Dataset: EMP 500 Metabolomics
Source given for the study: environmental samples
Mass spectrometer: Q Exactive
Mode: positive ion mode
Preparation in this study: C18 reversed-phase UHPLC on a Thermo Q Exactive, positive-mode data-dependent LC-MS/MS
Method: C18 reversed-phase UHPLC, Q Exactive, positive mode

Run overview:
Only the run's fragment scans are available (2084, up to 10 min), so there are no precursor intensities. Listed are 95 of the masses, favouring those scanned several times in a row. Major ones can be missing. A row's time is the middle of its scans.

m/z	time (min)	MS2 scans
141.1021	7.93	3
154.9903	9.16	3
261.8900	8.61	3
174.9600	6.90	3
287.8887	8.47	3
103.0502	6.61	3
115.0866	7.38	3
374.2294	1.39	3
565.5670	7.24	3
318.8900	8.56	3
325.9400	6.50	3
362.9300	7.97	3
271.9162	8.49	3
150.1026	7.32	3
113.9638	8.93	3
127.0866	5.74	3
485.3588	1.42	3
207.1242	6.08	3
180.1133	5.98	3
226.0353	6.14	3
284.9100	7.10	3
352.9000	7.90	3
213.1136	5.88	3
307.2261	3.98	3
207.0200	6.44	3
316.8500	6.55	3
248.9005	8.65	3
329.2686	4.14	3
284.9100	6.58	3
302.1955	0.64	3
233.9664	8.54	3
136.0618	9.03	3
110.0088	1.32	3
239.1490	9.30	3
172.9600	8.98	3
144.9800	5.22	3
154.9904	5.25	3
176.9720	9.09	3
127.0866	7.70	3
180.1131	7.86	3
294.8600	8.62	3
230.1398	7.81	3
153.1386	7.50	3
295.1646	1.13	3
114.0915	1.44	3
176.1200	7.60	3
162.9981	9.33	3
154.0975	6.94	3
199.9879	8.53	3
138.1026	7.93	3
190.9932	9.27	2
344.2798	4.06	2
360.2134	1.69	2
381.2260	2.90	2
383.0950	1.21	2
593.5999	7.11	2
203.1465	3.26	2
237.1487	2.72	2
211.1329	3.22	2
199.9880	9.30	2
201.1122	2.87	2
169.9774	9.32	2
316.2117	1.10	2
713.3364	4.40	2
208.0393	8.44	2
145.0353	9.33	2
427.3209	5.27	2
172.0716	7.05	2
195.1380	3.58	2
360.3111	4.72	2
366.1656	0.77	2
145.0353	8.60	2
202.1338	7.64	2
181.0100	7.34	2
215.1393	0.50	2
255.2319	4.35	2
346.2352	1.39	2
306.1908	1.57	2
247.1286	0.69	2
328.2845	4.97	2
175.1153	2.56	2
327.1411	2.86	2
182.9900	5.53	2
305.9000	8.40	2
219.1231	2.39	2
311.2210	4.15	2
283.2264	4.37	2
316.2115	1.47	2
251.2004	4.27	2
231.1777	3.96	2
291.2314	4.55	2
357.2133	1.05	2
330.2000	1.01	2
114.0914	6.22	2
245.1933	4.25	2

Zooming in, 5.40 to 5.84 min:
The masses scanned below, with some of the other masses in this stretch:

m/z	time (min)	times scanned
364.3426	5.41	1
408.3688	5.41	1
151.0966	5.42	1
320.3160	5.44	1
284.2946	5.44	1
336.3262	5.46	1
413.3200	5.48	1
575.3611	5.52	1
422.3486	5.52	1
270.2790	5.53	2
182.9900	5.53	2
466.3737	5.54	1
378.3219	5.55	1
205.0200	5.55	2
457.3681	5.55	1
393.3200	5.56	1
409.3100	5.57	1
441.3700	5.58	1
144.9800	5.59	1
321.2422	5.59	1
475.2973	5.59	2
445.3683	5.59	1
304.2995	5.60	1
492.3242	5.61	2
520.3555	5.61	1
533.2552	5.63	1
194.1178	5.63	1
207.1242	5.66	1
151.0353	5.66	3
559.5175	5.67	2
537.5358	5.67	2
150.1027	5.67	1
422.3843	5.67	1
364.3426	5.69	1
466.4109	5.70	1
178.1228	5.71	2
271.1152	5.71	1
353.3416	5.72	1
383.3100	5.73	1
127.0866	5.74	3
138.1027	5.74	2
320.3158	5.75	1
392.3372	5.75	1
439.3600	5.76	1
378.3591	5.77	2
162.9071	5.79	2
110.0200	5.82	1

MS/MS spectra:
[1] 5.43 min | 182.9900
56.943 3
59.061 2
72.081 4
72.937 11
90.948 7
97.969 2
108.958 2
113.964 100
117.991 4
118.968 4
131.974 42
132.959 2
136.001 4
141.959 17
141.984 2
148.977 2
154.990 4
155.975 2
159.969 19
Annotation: Reads as inorganic or metal-containing ion. Confidence 0.80.

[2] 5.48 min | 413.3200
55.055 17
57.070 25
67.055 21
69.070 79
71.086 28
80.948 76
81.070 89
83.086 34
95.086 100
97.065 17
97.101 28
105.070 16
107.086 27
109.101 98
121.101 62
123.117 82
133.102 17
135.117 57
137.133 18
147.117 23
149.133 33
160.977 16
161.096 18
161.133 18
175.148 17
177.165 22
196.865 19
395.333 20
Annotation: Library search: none. Candidate ion formulas, none certain: C31H41+ 0.62. If C31H41+: fragment formulas: 177.165 C13H21+, 175.148 C13H19+, 161.133 C12H17+, 149.133 C11H17+, 147.117 C11H15+, 137.133 C10H17+, 135.117 C10H15+, 133.102 C10H13+, 123.117 C9H15+, 121.101 C9H13+, 109.101 C8H13+, 107.086 C8H11+, 105.070 C8H9+, 97.101 C7H13+, 95.086 C7H11+, 83.086 C6H11+, 81.070 C6H9+, 71.086 C5H11+, 69.070 C5H9+, 67.055 C5H7+, 57.070 C4H9+, 55.055 C4H7+.

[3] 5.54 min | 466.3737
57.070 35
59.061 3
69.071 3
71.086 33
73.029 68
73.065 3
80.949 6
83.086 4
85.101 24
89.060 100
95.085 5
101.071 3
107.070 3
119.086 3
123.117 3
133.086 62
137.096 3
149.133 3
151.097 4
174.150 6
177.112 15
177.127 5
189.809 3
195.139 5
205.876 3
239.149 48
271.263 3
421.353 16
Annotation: C24H52NO7+; most likely C24H48O7 as [M+NH4]+. No structure assigned. A better scan would help confirm this. Confidence 0.85.
Structure candidates for C24H48O7 [M+NH4]+, most likely first:
CCCCCCCCCCCCCOCCOCCOCCOCCOCC(=O)OC, p=45%
CCCCCCCCCCCCCOCCOCCOCCOCCOCCC(=O)O, p=14%
none of these, p=41%
Peak assignments:
m/z 57.070 C4H9+
m/z 71.086 C5H11+
m/z 73.029 C3H5O2+
m/z 85.101 C6H13+
m/z 95.085 C7H11+
m/z 174.150 C9H20NO2+
m/z 177.127 C12H17O+
m/z 195.139 C12H19O2+
m/z 239.149 C10H23O6+
m/z 421.353 C23H49O6+ loss of CH3NO

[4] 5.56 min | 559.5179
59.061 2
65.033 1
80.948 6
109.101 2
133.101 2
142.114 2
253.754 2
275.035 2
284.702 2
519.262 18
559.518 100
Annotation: Ion formula C34H68N2NaO2+; adduct and structure open. This ion alone may not settle the call.

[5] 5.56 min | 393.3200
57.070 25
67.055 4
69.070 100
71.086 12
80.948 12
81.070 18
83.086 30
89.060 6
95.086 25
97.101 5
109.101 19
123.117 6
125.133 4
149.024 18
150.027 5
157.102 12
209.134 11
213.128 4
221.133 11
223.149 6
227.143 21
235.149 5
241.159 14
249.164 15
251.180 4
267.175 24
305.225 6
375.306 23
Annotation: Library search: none. Candidate ion formulas, none certain: C21H45O6+ 0.78. The first would be C21H44O6 as [M+H]+. If C21H45O6+: assigned ions: 157.102 C12H13+, 125.133 C9H17+, 123.117 C9H15+, 109.101 C8H13+, 97.101 C7H13+, 95.086 C7H11+, 83.086 C6H11+, 81.070 C6H9+, 71.086 C5H11+, 69.070 C5H9+, 67.055 C5H7+, 57.070 C4H9+.

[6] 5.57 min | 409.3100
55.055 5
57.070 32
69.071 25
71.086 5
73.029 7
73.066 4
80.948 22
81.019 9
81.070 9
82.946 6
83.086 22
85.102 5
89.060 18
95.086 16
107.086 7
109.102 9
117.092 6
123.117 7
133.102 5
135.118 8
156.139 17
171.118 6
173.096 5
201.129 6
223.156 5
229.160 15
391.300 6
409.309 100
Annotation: Best ion formula, uncertain: C28H41O2+. A better scan would help confirm this. Confidence 0.86.
Structure candidates for C28H40O2 [M+H]+, most likely first:
Ganodermaside B, CC(C)C(C)C=CC(C)C1CC(O)C2=C3C=CC4=CC(=O)CCC4(C)C3CCC21C, p=17%
CC(C)C(C)C=CC(C)(O)C1CCC2=C3C=CC4=CC(=O)CCC4(C)C3CCC21C, p=9%
CC(C)C(C)C=CC(C)C1CCC2=C3C=CC4=CC(=O)CCC4(C)C3(O)CCC21C, p=3%
none of these, p=71%
Peak assignments:
m/z 55.055 C4H7+
m/z 57.070 C4H9+
m/z 69.071 C5H9+
m/z 71.086 C5H11+
m/z 73.029 C3H5O2+
m/z 73.066 C4H9O+
m/z 81.070 C6H9+
m/z 83.086 C6H11+
m/z 85.102 C6H13+
m/z 95.086 C7H11+
m/z 107.086 C8H11+
m/z 109.102 C8H13+
m/z 117.092 C6H13O2+
m/z 123.117 C9H15+
m/z 133.102 C10H13+
m/z 135.118 C10H15+
m/z 171.118 C13H15+
m/z 173.096 C12H13O+
m/z 229.160 C16H21O+
m/z 391.300 C28H39O+ loss of H2O
m/z 409.309 precursor

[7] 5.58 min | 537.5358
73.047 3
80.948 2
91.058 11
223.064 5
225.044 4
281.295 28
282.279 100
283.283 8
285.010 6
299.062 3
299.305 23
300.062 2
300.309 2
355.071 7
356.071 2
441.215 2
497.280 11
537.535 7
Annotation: Tentatively N-[2-(hexadecanoylamino)ethyl]hexadecanamide, CCCCCCCCCCCCCCCC(=O)NCCNC(=O)CCCCCCCCCCCCCCC or a related isomer (C34H68N2O2, [M+H]+). A better scan would help confirm this. Confidence 0.63.
Peak assignments:
m/z 281.295 C18H37N2+
m/z 282.279 C18H36NO+
m/z 299.305 C18H39N2O+
m/z 537.535 precursor

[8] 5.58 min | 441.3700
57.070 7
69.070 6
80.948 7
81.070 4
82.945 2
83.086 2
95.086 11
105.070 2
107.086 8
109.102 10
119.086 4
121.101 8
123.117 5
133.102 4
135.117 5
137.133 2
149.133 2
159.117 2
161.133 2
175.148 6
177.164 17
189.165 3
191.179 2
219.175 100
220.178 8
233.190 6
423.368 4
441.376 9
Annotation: Best ion formula, uncertain: C30H49O2+. A better scan would help confirm this. Confidence 0.78.
Structure candidates for C30H48O2 [M+H]+, most likely first:
allobetulone, CC1(C)CCC23CCC4(C)C(CCC5C6(C)CCC(=O)C(C)(C)C6CCC54C)C2C1OC3, p=6%
Betulinaldehyde, C=C(C)C1CCC2(C=O)CCC3(C)C(CCC4C5(C)CCC(O)C(C)(C)C5CCC43C)C12, p=3%
CC1(C)CCC23CCC4(C)C(CCC5C6(C)C(=O)CCC(C)(C)C6CCC54C)C2C1OC3, p=3%
none of these, p=88%
Peak assignments:
m/z 57.070 C4H9+
m/z 69.070 C5H9+
m/z 81.070 C6H9+
m/z 95.086 C7H11+
m/z 107.086 C8H11+
m/z 109.102 C8H13+
m/z 121.101 C9H13+
m/z 123.117 C9H15+
m/z 133.102 C10H13+
m/z 135.117 C10H15+
m/z 175.148 C13H19+
m/z 177.164 C13H21+
m/z 219.175 C15H23O+
m/z 233.190 C16H25O+
m/z 441.376 precursor

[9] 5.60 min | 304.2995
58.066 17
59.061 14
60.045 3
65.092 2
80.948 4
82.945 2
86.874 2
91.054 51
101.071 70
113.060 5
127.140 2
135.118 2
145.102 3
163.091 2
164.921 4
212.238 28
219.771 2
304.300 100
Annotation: [M]+ of C21H38N; probably Benzododecinium, CCCCCCCCCCCC[N+](C)(C)Cc1ccccc1 or a near isomer. Confidence 0.70.
Peak assignments:
m/z 58.066 C3H8N+
m/z 91.054 C7H7+
m/z 212.238 C14H30N+ loss of C7H8
m/z 304.300 precursor

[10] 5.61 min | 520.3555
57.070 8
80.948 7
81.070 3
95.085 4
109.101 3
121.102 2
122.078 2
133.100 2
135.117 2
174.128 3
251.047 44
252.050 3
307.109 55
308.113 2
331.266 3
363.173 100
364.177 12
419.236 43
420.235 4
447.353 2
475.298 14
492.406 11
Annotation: [M+NH4]+ of C30H47O4P; best candidate, uncertain: bis(2,4-ditert-butylphenyl) ethyl phosphate, CCOP(=O)(Oc1ccc(C(C)(C)C)cc1C(C)(C)C)Oc1ccc(C(C)(C)C)cc1C(C)(C)C. Confidence 0.65.
Structure candidates for C30H47O4P [M+NH4]+, most likely first:
bis(2,4-ditert-butylphenyl) ethyl phosphate, CCOP(=O)(Oc1ccc(C(C)(C)C)cc1C(C)(C)C)Oc1ccc(C(C)(C)C)cc1C(C)(C)C, p=65%
none of these, p=35%
Peak assignments:
m/z 57.070 C4H9+
m/z 251.047 C12H12O4P+
m/z 307.109 C16H20O4P+
m/z 363.173 C20H28O4P+
m/z 419.236 C24H36O4P+
m/z 475.298 C28H44O4P+ loss of C2H7N

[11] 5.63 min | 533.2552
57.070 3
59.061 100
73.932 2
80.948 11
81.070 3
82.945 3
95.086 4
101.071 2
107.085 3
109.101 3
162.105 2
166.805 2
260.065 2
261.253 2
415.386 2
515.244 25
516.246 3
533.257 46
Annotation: C33H33N4O3+; most likely C33H32N4O3 as [M+H]+. No structure assigned. Confidence 0.75. Class: Tetrapyrroles and derivatives. A better scan would help confirm this.
Peak assignments:
m/z 59.061 C2H7N2+
m/z 515.244 C33H31N4O2+ loss of H2O
m/z 533.257 precursor

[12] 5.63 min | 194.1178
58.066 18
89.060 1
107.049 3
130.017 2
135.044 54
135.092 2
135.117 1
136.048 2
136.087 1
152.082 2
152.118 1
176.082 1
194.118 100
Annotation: C11H16NO2+; most likely C11H16NO2 as [M]+. No structure assigned. Confidence 0.87.
Structure candidates for C11H16NO2 [M]+, most likely first:
(4-carboxyphenyl)methyl-trimethylazanium, C[N+](C)(C)Cc1ccc(C(=O)O)cc1, p=57%
(3-carboxyphenyl)methyl-trimethylazanium, C[N+](C)(C)Cc1cccc(C(=O)O)c1, p=6%
none of these, p=37%
Peak assignments:
m/z 58.066 C3H8N+
m/z 107.049 C7H7O+ loss of C4H9NO
m/z 135.044 C8H7O2+ loss of C3H9N
m/z 194.118 precursor

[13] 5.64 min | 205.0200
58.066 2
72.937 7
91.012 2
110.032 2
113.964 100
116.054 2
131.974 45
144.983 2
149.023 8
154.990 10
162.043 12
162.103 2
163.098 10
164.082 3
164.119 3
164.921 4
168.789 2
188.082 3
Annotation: Reads as inorganic or metal-containing ion. Confidence 0.80.

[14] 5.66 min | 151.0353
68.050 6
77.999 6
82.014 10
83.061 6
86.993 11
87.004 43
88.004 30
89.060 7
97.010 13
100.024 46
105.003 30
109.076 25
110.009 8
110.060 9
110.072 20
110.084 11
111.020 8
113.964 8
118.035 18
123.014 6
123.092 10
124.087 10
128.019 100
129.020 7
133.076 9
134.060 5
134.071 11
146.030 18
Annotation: Probably not a sample metabolite as such: magnesium adduct ion, MgC5H7N2O2+. Confidence 0.81.

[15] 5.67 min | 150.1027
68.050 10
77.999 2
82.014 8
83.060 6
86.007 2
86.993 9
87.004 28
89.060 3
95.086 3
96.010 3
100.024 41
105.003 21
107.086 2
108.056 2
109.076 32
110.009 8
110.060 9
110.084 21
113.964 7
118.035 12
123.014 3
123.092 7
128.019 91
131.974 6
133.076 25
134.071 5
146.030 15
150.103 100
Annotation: Ion formula C8H12N3+; adduct and structure open. A better scan would help confirm this.

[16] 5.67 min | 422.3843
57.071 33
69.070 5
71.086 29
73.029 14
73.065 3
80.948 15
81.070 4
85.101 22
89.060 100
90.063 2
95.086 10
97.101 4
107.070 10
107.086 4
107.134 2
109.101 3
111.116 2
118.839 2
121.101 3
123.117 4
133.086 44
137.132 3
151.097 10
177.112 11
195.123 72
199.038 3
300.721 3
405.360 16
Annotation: Tentatively 2-[2-[2-(2-pentadecoxyethoxy)ethoxy]ethoxy]ethanol, CCCCCCCCCCCCCCCOCCOCCOCCOCCO or a related isomer (C23H48O5, [M+NH4]+). Confidence 0.69. Class: Organooxygen compounds.
Peak assignments:
m/z 57.071 C4H9+
m/z 69.070 C5H9+
m/z 71.086 C5H11+
m/z 73.029 C3H5O2+
m/z 85.101 C6H13+
m/z 95.086 C7H11+
m/z 107.070 C4H11O3+
m/z 107.086 C8H11+
m/z 151.097 C6H15O4+
m/z 195.123 C8H19O5+
m/z 405.360 C23H49O5+ loss of NH3

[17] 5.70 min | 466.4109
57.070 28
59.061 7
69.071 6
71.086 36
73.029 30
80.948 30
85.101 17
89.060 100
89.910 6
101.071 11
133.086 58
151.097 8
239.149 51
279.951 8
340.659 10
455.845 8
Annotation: Tentatively CCCCCCCCCCCCCCCOCCOCCOCCOCCOCCO or a related isomer (C25H52O6, [M+NH4]+). Confidence 0.56. Class: Organooxygen compounds.
Peak assignments:
m/z 57.070 C4H9+
m/z 69.071 C5H9+
m/z 71.086 C5H11+
m/z 73.029 C3H5O2+
m/z 85.101 C6H13+
m/z 151.097 C6H15O4+
m/z 239.149 C10H23O6+

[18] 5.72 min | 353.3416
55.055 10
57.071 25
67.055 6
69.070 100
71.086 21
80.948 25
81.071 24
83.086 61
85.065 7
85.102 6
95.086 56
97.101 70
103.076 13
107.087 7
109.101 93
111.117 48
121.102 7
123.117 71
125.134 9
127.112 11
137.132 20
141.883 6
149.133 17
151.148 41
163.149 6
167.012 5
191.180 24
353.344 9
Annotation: C23H45O2+; most likely C23H44O2 as [M+H]+. No structure assigned. Confidence 0.87.
Peak assignments:
m/z 55.055 C4H7+
m/z 57.071 C4H9+
m/z 67.055 C5H7+
m/z 69.070 C5H9+
m/z 71.086 C5H11+
m/z 81.071 C6H9+
m/z 83.086 C6H11+
m/z 85.065 C5H9O+
m/z 85.102 C6H13+
m/z 95.086 C7H11+
m/z 97.101 C7H13+
m/z 103.076 C5H11O2+
m/z 107.087 C8H11+
m/z 109.101 C8H13+
m/z 111.117 C8H15+
m/z 121.102 C9H13+
m/z 123.117 C9H15+
m/z 125.134 C9H17+
m/z 127.112 C8H15O+
m/z 137.132 C10H17+
m/z 149.133 C11H17+
m/z 151.148 C11H19+
m/z 163.149 C12H19+
m/z 191.180 C14H23+
m/z 353.344 precursor

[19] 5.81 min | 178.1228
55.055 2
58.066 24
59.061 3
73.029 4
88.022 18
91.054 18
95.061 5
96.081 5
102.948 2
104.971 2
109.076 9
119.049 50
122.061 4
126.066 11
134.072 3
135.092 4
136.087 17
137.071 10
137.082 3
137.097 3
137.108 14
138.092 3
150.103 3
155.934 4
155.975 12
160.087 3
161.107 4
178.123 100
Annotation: Ion formula C11H16NO+; adduct and structure open.

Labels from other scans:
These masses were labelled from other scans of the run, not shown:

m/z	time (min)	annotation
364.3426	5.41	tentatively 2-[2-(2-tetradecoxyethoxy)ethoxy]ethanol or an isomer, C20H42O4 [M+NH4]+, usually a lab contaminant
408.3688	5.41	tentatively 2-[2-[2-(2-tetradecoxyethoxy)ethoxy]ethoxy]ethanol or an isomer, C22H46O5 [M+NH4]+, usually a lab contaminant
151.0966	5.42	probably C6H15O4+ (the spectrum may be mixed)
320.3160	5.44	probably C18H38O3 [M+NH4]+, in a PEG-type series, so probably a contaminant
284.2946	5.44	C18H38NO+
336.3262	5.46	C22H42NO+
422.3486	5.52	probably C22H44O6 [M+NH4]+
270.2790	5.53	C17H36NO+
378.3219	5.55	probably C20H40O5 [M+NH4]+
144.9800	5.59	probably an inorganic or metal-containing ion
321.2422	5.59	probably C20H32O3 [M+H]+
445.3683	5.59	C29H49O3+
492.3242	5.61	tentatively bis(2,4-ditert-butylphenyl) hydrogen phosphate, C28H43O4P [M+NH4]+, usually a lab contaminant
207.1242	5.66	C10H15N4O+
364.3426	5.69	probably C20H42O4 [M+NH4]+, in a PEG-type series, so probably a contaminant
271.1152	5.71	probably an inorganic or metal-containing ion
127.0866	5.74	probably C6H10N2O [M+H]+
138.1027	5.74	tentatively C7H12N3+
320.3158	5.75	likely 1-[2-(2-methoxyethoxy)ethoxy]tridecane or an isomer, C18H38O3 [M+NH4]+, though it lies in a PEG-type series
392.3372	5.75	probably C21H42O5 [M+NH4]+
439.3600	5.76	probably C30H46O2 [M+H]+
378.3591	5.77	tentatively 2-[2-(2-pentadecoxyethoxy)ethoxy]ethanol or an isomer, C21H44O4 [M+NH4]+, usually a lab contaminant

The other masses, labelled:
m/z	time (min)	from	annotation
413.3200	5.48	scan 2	unknown
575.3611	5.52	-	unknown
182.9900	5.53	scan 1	probably an inorganic or metal-containing ion
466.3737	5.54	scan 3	probably C24H48O7 [M+NH4]+
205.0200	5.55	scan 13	probably an inorganic or metal-containing ion
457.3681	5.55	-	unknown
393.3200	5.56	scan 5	unknown
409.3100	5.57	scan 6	tentatively C28H41O2+
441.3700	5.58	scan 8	tentatively C30H49O2+
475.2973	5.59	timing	probably [M+H]+ of the molecule that gives 492.3242 (C28H43O4P), usually a lab contaminant
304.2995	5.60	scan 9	likely Benzododecinium or an isomer, C21H38N [M]+, usually a lab contaminant
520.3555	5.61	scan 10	tentatively bis(2,4-ditert-butylphenyl) ethyl phosphate, C30H47O4P [M+NH4]+, usually a lab contaminant
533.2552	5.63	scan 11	probably C33H32N4O3 [M+H]+
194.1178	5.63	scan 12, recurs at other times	probably C11H16NO2 [M]+ (perhaps background, or a peak's tail)
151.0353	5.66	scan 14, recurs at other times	probably a magnesium adduct ion (perhaps background, or a peak's tail)
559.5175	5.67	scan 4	probably C34H68N2NaO2+
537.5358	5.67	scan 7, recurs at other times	tentatively N-[2-(hexadecanoylamino)ethyl]hexadecanamide or an isomer, C34H68N2O2 [M+H]+, usually a lab contaminant (perhaps background, or a peak's tail)
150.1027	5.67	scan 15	probably C8H12N3+
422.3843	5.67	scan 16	tentatively 2-[2-[2-(2-pentadecoxyethoxy)ethoxy]ethoxy]ethanol or an isomer, C23H48O5 [M+NH4]+, usually a lab contaminant
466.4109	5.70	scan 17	tentatively CCCCCCCCCCCCCCCOCCOCCOCCOCCOCCO or an isomer, C25H52O6 [M+NH4]+, usually a lab contaminant
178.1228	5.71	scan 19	probably C11H16NO+
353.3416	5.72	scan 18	probably C23H44O2 [M+H]+
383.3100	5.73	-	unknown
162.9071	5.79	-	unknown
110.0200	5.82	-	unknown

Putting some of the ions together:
- At 5.61 min, 2 masses probably come from one molecule, tentatively bis(2,4-ditert-butylphenyl) hydrogen phosphate (C28H43O4P), usually a lab contaminant: 492.3242 [M+NH4]+ and 475.2973 [M+H]+.